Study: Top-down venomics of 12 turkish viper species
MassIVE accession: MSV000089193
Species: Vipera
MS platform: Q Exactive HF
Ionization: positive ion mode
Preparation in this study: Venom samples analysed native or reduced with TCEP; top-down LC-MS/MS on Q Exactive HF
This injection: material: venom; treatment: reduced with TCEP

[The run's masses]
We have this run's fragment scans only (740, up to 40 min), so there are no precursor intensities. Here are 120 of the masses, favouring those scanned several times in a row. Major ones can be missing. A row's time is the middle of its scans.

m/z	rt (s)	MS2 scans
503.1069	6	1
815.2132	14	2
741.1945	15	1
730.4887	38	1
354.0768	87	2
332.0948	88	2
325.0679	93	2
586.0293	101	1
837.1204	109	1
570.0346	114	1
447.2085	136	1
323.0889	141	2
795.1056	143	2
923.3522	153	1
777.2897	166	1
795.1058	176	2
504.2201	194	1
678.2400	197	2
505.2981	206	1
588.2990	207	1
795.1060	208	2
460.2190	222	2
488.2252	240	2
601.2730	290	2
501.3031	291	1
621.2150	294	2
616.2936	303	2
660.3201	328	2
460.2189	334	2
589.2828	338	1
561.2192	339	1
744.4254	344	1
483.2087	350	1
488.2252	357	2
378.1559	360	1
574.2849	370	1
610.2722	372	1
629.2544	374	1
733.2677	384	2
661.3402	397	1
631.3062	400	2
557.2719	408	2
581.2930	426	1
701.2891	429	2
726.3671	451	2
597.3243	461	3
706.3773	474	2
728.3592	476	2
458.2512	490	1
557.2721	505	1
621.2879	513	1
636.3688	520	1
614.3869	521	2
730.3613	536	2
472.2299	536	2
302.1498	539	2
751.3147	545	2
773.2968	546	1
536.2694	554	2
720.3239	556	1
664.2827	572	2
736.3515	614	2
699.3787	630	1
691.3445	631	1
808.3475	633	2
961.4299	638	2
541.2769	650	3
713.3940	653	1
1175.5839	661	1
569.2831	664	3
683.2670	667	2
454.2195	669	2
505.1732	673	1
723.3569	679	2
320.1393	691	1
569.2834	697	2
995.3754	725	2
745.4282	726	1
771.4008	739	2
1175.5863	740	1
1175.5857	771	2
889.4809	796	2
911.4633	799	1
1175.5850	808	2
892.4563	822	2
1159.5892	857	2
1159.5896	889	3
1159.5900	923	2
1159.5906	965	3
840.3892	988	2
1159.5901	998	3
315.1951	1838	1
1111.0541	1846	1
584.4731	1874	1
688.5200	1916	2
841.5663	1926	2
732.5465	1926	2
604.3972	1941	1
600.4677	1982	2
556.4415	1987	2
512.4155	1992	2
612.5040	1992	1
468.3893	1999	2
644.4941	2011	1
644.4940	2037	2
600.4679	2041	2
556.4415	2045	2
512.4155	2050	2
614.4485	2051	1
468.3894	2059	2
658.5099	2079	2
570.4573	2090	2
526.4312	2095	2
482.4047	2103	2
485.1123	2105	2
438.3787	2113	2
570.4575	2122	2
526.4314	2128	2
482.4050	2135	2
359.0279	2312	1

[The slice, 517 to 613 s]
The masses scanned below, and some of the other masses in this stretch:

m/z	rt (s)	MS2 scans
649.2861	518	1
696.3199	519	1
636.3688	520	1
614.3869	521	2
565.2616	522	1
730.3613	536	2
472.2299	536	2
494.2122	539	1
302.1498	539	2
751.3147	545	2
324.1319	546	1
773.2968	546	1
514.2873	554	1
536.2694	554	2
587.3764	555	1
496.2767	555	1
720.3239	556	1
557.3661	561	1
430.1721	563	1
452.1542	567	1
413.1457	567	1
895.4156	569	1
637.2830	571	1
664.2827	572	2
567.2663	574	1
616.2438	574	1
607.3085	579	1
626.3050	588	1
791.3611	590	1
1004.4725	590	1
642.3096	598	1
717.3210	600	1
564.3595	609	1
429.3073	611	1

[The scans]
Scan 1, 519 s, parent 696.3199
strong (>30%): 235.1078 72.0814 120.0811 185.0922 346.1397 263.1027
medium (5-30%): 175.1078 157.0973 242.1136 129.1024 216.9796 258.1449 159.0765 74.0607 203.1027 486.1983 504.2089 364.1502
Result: Low-mass fragments fit 159.0765 C6H11N2O3+, 157.0973 C7H13N2O2+, 120.0811 C8H10N+, 74.0607 C3H8NO+, 72.0814 C4H10N+. Formula: undetermined. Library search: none.

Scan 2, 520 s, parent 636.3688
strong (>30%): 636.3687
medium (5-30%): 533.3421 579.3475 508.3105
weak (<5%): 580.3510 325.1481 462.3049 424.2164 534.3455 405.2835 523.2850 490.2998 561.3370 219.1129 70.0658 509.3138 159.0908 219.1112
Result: C28H51N7NaO8+; most likely C28H51N7O8 as [M+Na]+. No structure assigned. Class: Polypeptides. Another ion of the same compound would help confirm this.
Peak formulas, by exact mass: 636.3687: C28H51N7NaO8+ (precursor); 490.2998: C20H40N7O7+; 424.2164: C14H30N7O8+; 405.2835: C17H37N6O5+; 325.1481: C9H21N6O7+; 219.1129: C12H15N2O2+; 219.1112: C10H16N2NaO2+; 70.0658: C4H8N+

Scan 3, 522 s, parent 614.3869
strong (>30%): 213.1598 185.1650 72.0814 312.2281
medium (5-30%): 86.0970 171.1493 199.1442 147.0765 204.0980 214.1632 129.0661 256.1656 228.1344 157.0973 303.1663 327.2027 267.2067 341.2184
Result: Comes out with scan 2, and together they fit one molecule, C28H51N7O8, as [M+Na]+ there and [M+H]+ here. That would make the ion C28H52N7O8+.
Peak formulas, by exact mass: 303.1663: C12H23N4O5+; 267.2067: C15H27N2O2+; 256.1656: C12H22N3O3+; 228.1344: C10H18N3O3+; 213.1598: C11H21N2O2+; 204.0980: C7H14N3O4+; 199.1442: C10H19N2O2+; 185.1650: C10H21N2O+; 171.1493: C9H19N2O+; 157.0973: C7H13N2O2+; 147.0765: C5H11N2O3+; 129.0661: C5H9N2O2+; 86.0970: C5H12N+; 72.0814: C4H10N+

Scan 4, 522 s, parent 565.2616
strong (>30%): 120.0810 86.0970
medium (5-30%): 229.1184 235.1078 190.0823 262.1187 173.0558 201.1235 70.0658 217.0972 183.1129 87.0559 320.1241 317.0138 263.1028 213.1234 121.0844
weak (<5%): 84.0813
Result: Tentative composition C25H37N6O9+.
Peak formulas, by exact mass: 320.1241: C15H18N3O5+; 263.1028: C13H15N2O4+; 262.1187: C13H16N3O3+; 235.1078: C12H15N2O3+; 229.1184: C10H17N2O4+; 217.0972: C12H13N2O2+; 213.1234: C10H17N2O3+; 201.1235: C9H17N2O3+; 190.0823: C6H12N3O4+; 183.1129: C9H15N2O2+; 173.0558: C6H9N2O4+; 120.0810: C8H10N+; 87.0559: C3H7N2O+; 86.0970: C5H12N+; 84.0813: C5H10N+; 70.0658: C4H8N+

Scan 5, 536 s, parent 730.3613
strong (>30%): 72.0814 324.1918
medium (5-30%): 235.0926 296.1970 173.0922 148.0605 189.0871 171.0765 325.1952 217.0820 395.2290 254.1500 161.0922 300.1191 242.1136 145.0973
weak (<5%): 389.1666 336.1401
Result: C31H52N7O13+; most likely C31H51N7O13 as [M+H]+. No structure assigned. Class: Polypeptides.
Peak formulas, by exact mass: 300.1191: C12H18N3O6+; 296.1970: C15H26N3O3+; 254.1500: C12H20N3O3+; 242.1136: C10H16N3O4+; 235.0926: C8H15N2O6+; 217.0820: C8H13N2O5+; 189.0871: C7H13N2O4+; 173.0922: C7H13N2O3+; 171.0765: C7H11N2O3+; 161.0922: C6H13N2O3+; 148.0605: C5H10NO4+; 145.0973: C6H13N2O2+; 72.0814: C4H10N+

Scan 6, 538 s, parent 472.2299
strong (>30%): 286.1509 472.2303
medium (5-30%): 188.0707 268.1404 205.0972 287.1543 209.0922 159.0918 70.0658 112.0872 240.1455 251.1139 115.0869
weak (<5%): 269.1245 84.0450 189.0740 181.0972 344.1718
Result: C22H30N7O5+; most likely C22H29N7O5 as [M+H]+. No structure assigned. Class: Carboxylic acids and derivatives.
Peak formulas, by exact mass: 472.2303: C22H30N7O5+ (precursor); 286.1509: C11H20N5O4+; 269.1245: C11H17N4O4+; 268.1404: C11H18N5O3+; 251.1139: C11H15N4O3+; 240.1455: C10H18N5O2+; 209.0922: C10H13N2O3+; 205.0972: C11H13N2O2+; 188.0707: C11H10NO2+; 159.0918: C10H11N2+; 115.0869: C5H11N2O+; 112.0872: C5H10N3+; 70.0658: C4H8N+

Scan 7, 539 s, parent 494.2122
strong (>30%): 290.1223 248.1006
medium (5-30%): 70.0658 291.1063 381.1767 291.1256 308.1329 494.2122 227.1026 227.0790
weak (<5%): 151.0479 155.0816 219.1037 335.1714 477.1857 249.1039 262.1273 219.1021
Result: Comes out with scan 6, and together they fit one molecule, C22H29N7O5, as [M+H]+ there and [M+Na]+ here. That would make the ion C22H29N7NaO5+.
Peak formulas, by exact mass: 494.2122: C22H29N7NaO5+ (precursor); 308.1329: C11H19N5NaO4+; 155.0816: C7H11N2O2+; 151.0479: C5H8N2NaO2+; 70.0658: C4H8N+

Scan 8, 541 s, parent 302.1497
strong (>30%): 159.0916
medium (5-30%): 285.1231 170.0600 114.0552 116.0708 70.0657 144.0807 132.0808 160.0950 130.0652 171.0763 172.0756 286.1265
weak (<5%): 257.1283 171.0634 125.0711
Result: trp-pro, NC(Cc1c[nH]c2ccccc12)C(=O)N1CCCC1C(=O)O or a close isomer (C16H19N3O3, [M+H]+). Class: Carboxylic acids and derivatives.
Peak formulas, by exact mass: 172.0756: C11H10NO+; 171.0763: C7H11N2O3+; 170.0600: C11H8NO+; 159.0916: C10H11N2+; 144.0807: C10H10N+; 132.0808: C9H10N+; 130.0652: C9H8N+; 116.0708: C5H10NO2+; 114.0552: C5H8NO2+; 70.0657: C4H8N+

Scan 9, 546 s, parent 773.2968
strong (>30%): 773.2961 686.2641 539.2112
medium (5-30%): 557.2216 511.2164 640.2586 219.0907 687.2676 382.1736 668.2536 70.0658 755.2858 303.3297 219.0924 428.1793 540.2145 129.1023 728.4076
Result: Low-mass fragments fit 70.0658 C4H8N+. Formula: undetermined. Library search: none.

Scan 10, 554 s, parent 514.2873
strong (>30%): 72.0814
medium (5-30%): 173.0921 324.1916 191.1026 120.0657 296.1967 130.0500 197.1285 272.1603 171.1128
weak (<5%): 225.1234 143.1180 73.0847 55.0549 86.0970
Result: Low-mass fragments fit 173.0921 C7H13N2O3+, 171.1128 C8H15N2O2+, 130.0500 C5H8NO3+, 120.0657 C4H10NO3+, 72.0814 C4H10N+. Formula: undetermined. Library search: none.

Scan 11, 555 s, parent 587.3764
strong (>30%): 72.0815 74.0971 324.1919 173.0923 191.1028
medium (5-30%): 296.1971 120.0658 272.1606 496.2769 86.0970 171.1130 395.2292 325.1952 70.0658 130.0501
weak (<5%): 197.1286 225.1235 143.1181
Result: Low-mass fragments fit 173.0923 C7H13N2O3+, 171.1130 C8H15N2O2+, 130.0501 C5H8NO3+, 120.0658 C4H10NO3+, 86.0970 C5H12N+, 74.0971 C4H12N+, 72.0815 C4H10N+. Tentative formulas, best first: C27H51N6O8+ 0.11. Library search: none.

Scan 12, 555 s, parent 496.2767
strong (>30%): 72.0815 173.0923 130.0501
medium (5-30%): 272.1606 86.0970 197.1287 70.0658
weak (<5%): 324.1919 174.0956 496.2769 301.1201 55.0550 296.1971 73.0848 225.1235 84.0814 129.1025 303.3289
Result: Low-mass fragments fit 173.0923 C7H13N2O3+, 130.0501 C5H8NO3+, 86.0970 C5H12N+, 72.0815 C4H10N+, 70.0658 C4H8N+. Formula: undetermined. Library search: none.

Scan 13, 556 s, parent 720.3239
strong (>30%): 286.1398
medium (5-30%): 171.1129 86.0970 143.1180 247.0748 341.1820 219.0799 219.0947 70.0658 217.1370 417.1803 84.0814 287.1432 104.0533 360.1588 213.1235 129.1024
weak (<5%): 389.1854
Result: Tentative formulas, best first: C38H50N5O5S2+ 0.53. The first would be C38H49N5O5S2 as [M+H]+. Assuming C38H50N5O5S2+: peaks explained: 286.1398 C12H20N3O5+, 219.0947 C12H15N2S+, 219.0799 C8H15N2O3S+, 217.1370 C10H21N2OS+, 213.1235 C10H17N2O3+, 171.1129 C8H15N2O2+, 143.1180 C7H15N2O+, 104.0533 C4H10NS+, 86.0970 C5H12N+, 84.0814 C5H10N+, 70.0658 C4H8N+. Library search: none.

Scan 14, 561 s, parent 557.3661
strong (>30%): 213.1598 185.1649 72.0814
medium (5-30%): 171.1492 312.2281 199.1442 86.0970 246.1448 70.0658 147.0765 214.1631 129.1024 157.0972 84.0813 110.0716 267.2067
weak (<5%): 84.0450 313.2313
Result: C26H49N6O7+; most likely C26H48N6O7 as [M+H]+. No structure assigned.
Peak formulas, by exact mass: 312.2281: C14H28N6O2+•; 267.2067: C15H27N2O2+; 246.1448: C10H20N3O4+; 213.1598: C11H21N2O2+; 199.1442: C10H19N2O2+; 185.1649: C10H21N2O+; 171.1492: C9H19N2O+; 157.0972: C7H13N2O2+; 147.0765: C5H11N2O3+; 110.0716: C5H8N3+; 86.0970: C5H12N+; 84.0813: C5H10N+; 84.0450: C4H6NO+; 72.0814: C4H10N+; 70.0658: C4H8N+

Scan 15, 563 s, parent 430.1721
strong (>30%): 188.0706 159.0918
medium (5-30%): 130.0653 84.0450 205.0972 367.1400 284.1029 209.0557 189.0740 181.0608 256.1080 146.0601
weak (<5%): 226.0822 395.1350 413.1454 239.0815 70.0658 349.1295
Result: Tentatively NC(=O)CC(NC(=O)C1CCC(=O)N1)C(=O)NC(Cc1c[nH]c2ccccc12)C(=O)O or a related isomer (C20H23N5O6, [M+H]+).
Peak formulas, by exact mass: 395.1350: C20H19N4O5+; 367.1400: C19H19N4O4+; 284.1029: C15H14N3O3+; 256.1080: C14H14N3O2+; 239.0815: C14H11N2O2+; 226.0822: C9H12N3O4+; 209.0557: C9H9N2O4+; 205.0972: C11H13N2O2+; 188.0706: C11H10NO2+; 181.0608: C8H9N2O3+; 159.0918: C10H11N2+; 146.0601: C9H8NO+; 130.0653: C9H8N+; 84.0450: C4H6NO+; 70.0658: C4H8N+
Candidates, with the chance of each: NC(=O)CC(NC(=O)C1CCC(=O)N1)C(=O)NC(Cc1c[nH]c2ccccc12)C(=O)O as [M+H]+, p=0.32; NC(=O)CC(NC(=O)C(N)CCC(=O)O)C(=O)NC(Cc1c[nH]c2ccccc12)C(=O)O as [M+H-H2O]+, p=0.11; NC(=O)CC(NC(=O)C1NCCC1=O)C(=O)NC(Cc1c[nH]c2ccccc12)C(=O)O as [M+H]+, p=0.04; something else, p=0.53

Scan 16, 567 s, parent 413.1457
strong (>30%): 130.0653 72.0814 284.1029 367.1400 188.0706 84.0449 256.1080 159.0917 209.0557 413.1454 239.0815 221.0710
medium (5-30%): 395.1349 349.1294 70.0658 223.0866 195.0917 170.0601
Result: Elutes with scan 15, and the two masses fit one molecule, C20H23N5O6, as [M+H]+ there and [M+H-NH3]+ here. The ion is then C20H21N4O6+.
Peak formulas, by exact mass: 413.1454: C20H21N4O6+ (precursor); 284.1029: C15H14N3O3+; 256.1080: C14H14N3O2+; 239.0815: C14H11N2O2+; 223.0866: C14H11N2O+; 221.0710: C14H9N2O+; 209.0557: C9H9N2O4+; 195.0917: C13H11N2+; 188.0706: C11H10NO2+; 170.0601: C11H8NO+; 159.0917: C10H11N2+; 130.0653: C9H8N+; 84.0449: C4H6NO+; 72.0814: C4H10N+; 70.0658: C4H8N+

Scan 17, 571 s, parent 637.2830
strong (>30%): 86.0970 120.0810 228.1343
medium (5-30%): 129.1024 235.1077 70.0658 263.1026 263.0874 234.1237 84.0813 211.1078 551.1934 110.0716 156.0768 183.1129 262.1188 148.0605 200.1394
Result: Low-mass fragments fit 156.0768 C6H10N3O2+, 120.0810 C8H10N+, 110.0716 C5H8N3+, 86.0970 C5H12N+, 84.0813 C5H10N+, 70.0658 C4H8N+. Formula: undetermined. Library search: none.

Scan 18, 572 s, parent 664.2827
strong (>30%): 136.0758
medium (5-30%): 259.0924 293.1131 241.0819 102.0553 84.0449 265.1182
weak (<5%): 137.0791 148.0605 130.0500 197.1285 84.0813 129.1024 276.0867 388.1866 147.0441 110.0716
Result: Low-mass fragments fit 136.0758 C8H10NO+, 102.0553 C4H8NO2+, 84.0449 C4H6NO+. Formula: undetermined. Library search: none.

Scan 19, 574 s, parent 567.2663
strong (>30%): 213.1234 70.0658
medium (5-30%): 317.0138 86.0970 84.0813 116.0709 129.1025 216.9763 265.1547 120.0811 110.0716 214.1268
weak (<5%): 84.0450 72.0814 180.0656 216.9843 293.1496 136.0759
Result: Tentative composition C27H35N8O6+. Another ion of the same compound would help confirm this.
Peak formulas, by exact mass: 265.1547: C14H21N2O3+; 213.1234: C10H17N2O3+; 180.0656: C9H10NO3+; 120.0811: C8H10N+; 116.0709: C5H10NO2+; 110.0716: C5H8N3+; 86.0970: C5H12N+; 84.0813: C5H10N+; 84.0450: C4H6NO+; 72.0814: C4H10N+; 70.0658: C4H8N+

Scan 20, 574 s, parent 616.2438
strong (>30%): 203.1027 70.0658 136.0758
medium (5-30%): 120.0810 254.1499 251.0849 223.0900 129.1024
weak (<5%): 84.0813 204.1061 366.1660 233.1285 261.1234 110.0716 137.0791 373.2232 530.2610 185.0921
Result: Low-mass fragments fit 136.0758 C8H10NO+, 120.0810 C8H10N+, 70.0658 C4H8N+. Formula: undetermined. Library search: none.

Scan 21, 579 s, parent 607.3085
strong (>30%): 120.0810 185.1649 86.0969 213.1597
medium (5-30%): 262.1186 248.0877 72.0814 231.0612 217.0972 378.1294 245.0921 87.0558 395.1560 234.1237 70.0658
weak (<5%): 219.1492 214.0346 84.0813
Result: C28H43N6O9+; most likely C28H42N6O9 as [M+H]+. No structure assigned.
Peak formulas, by exact mass: 262.1186: C13H16N3O3+; 248.0877: C8H14N3O6+; 245.0921: C13H13N2O3+; 234.1237: C12H16N3O2+; 231.0612: C8H11N2O6+; 219.1492: C13H19N2O+; 217.0972: C12H13N2O2+; 214.0346: C8H8NO6+; 213.1597: C11H21N2O2+; 185.1649: C10H21N2O+; 120.0810: C8H10N+; 87.0558: C3H7N2O+; 86.0969: C5H12N+; 84.0813: C5H10N+; 72.0814: C4H10N+; 70.0658: C4H8N+

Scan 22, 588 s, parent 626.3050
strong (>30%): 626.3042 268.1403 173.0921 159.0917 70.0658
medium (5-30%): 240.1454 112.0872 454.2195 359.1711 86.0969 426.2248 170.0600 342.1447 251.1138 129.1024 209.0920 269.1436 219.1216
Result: Low-mass fragments fit 173.0921 C7H13N2O3+, 159.0917 C10H11N2+, 112.0872 C5H10N3+, 86.0969 C5H12N+, 70.0658 C4H8N+. Formula: undetermined. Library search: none.

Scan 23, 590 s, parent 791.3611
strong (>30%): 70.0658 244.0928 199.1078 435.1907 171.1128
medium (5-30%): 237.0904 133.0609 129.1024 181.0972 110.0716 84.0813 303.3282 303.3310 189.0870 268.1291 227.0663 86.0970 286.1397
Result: Low-mass fragments fit 171.1128 C8H15N2O2+, 110.0716 C5H8N3+, 86.0970 C5H12N+, 84.0813 C5H10N+, 70.0658 C4H8N+. Formula: undetermined. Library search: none.

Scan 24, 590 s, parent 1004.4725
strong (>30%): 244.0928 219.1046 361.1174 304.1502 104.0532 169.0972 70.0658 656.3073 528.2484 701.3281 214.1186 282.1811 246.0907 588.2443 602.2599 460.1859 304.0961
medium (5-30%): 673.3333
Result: Low-mass fragments fit 169.0972 C8H13N2O2+, 70.0658 C4H8N+. Formula: undetermined. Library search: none.

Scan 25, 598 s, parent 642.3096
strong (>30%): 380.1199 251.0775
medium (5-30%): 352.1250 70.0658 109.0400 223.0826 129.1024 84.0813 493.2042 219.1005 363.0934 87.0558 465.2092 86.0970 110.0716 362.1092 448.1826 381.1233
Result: Low-mass fragments fit 110.0716 C5H8N3+, 109.0400 C5H5N2O+, 87.0558 C3H7N2O+, 86.0970 C5H12N+, 84.0813 C5H10N+, 70.0658 C4H8N+. Formula: undetermined. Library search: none.

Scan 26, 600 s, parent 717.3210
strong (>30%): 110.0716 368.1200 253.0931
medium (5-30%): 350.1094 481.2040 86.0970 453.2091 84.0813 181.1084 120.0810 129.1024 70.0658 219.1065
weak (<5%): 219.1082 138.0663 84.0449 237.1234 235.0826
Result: Low-mass fragments fit 120.0810 C8H10N+, 110.0716 C5H8N3+, 86.0970 C5H12N+, 84.0813 C5H10N+, 70.0658 C4H8N+. Formula: undetermined. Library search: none.

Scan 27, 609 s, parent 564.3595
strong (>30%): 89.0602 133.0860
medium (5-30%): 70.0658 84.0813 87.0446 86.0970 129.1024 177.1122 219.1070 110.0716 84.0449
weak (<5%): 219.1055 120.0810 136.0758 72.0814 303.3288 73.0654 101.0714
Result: [M+NH4]+ of C24H50O13, probably dodecaethylene glycol, OCCOCCOCCOCCOCCOCCOCCOCCOCCOCCOCCOCCO. Class: Organooxygen compounds.
Peak formulas, by exact mass: 177.1122: C8H17O4+ (piece *CCOCCOCCOCCO); 133.0860: C6H13O3+ (piece *CCOCCOCCO); 89.0602: C4H9O2+ (piece *CCOCCO); 87.0446: C4H7O2+
Candidates for C24H50O13 [M+NH4]+, with the chance of each: dodecaethylene glycol, OCCOCCOCCOCCOCCOCCOCCOCCOCCOCCOCCOCCO, p=0.74; something else, p=0.26

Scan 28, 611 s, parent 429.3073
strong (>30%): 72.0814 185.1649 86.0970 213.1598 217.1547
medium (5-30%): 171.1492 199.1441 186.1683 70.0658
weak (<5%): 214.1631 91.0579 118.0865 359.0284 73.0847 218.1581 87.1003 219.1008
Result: C21H41N4O5+; most likely C21H40N4O5 as [M+H]+. No structure assigned.
Peak formulas, by exact mass: 217.1547: C10H21N2O3+; 213.1598: C11H21N2O2+; 199.1441: C10H19N2O2+; 185.1649: C10H21N2O+; 171.1492: C9H19N2O+; 86.0970: C5H12N+; 72.0814: C4H10N+; 70.0658: C4H8N+

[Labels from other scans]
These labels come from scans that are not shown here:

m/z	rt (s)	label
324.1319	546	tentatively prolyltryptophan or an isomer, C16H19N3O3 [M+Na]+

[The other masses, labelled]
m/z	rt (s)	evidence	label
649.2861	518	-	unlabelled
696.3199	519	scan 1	unlabelled
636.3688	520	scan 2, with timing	probably [M+Na]+ of the molecule that gives 614.3869 (C28H51N7O8)
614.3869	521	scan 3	probably C28H51N7O8 [M+H]+
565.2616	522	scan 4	tentatively C25H37N6O9+
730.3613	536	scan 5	probably C31H51N7O13 [M+H]+
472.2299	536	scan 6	probably C22H29N7O5 [M+H]+
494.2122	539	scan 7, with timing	probably [M+Na]+ of the molecule that gives 472.2299 (C22H29N7O5)
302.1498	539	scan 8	trp-pro or an isomer, C16H19N3O3 [M+H]+
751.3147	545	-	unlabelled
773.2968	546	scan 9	unlabelled
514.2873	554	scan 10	unlabelled
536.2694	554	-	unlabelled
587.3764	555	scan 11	unlabelled
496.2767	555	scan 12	unlabelled
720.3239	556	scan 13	unlabelled
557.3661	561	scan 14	probably C26H48N6O7 [M+H]+
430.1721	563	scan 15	tentatively NC(=O)CC(NC(=O)C1CCC(=O)N1)C(=O)NC(Cc1c[nH]c2ccccc12)C(=O)O or an isomer, C20H23N5O6 [M+H]+
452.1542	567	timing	probably [M+Na]+ of the molecule that gives 430.1721 (C20H23N5O6)
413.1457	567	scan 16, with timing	probably [M+H-NH3]+ of the molecule that gives 430.1721 (C20H23N5O6)
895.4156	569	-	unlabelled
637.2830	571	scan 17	unlabelled
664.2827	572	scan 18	unlabelled
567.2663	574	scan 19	tentatively C27H35N8O6+
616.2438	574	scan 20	unlabelled
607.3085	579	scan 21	probably C28H42N6O9 [M+H]+
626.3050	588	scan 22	unlabelled
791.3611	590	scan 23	unlabelled
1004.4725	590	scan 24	unlabelled
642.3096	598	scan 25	unlabelled
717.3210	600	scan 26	unlabelled
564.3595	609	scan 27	likely dodecaethylene glycol, C24H50O13 [M+NH4]+, usually a lab contaminant
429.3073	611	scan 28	probably C21H40N4O5 [M+H]+

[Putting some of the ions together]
- At 521 s, 2 masses probably come from one molecule, C28H51N7O8: 614.3869 [M+H]+ and 636.3688 [M+Na]+.
- At 536 s, 2 masses probably come from one molecule, C22H29N7O5: 472.2299 [M+H]+ and 494.2122 [M+Na]+.
- At 563 s, 3 masses probably come from one molecule, tentatively NC(=O)CC(NC(=O)C1CCC(=O)N1)C(=O)NC(Cc1c[nH]c2ccccc12)C(=O)O or an isomer (C20H23N5O6): 430.1721 [M+H]+, 452.1542 [M+Na]+ and 413.1457 [M+H-NH3]+.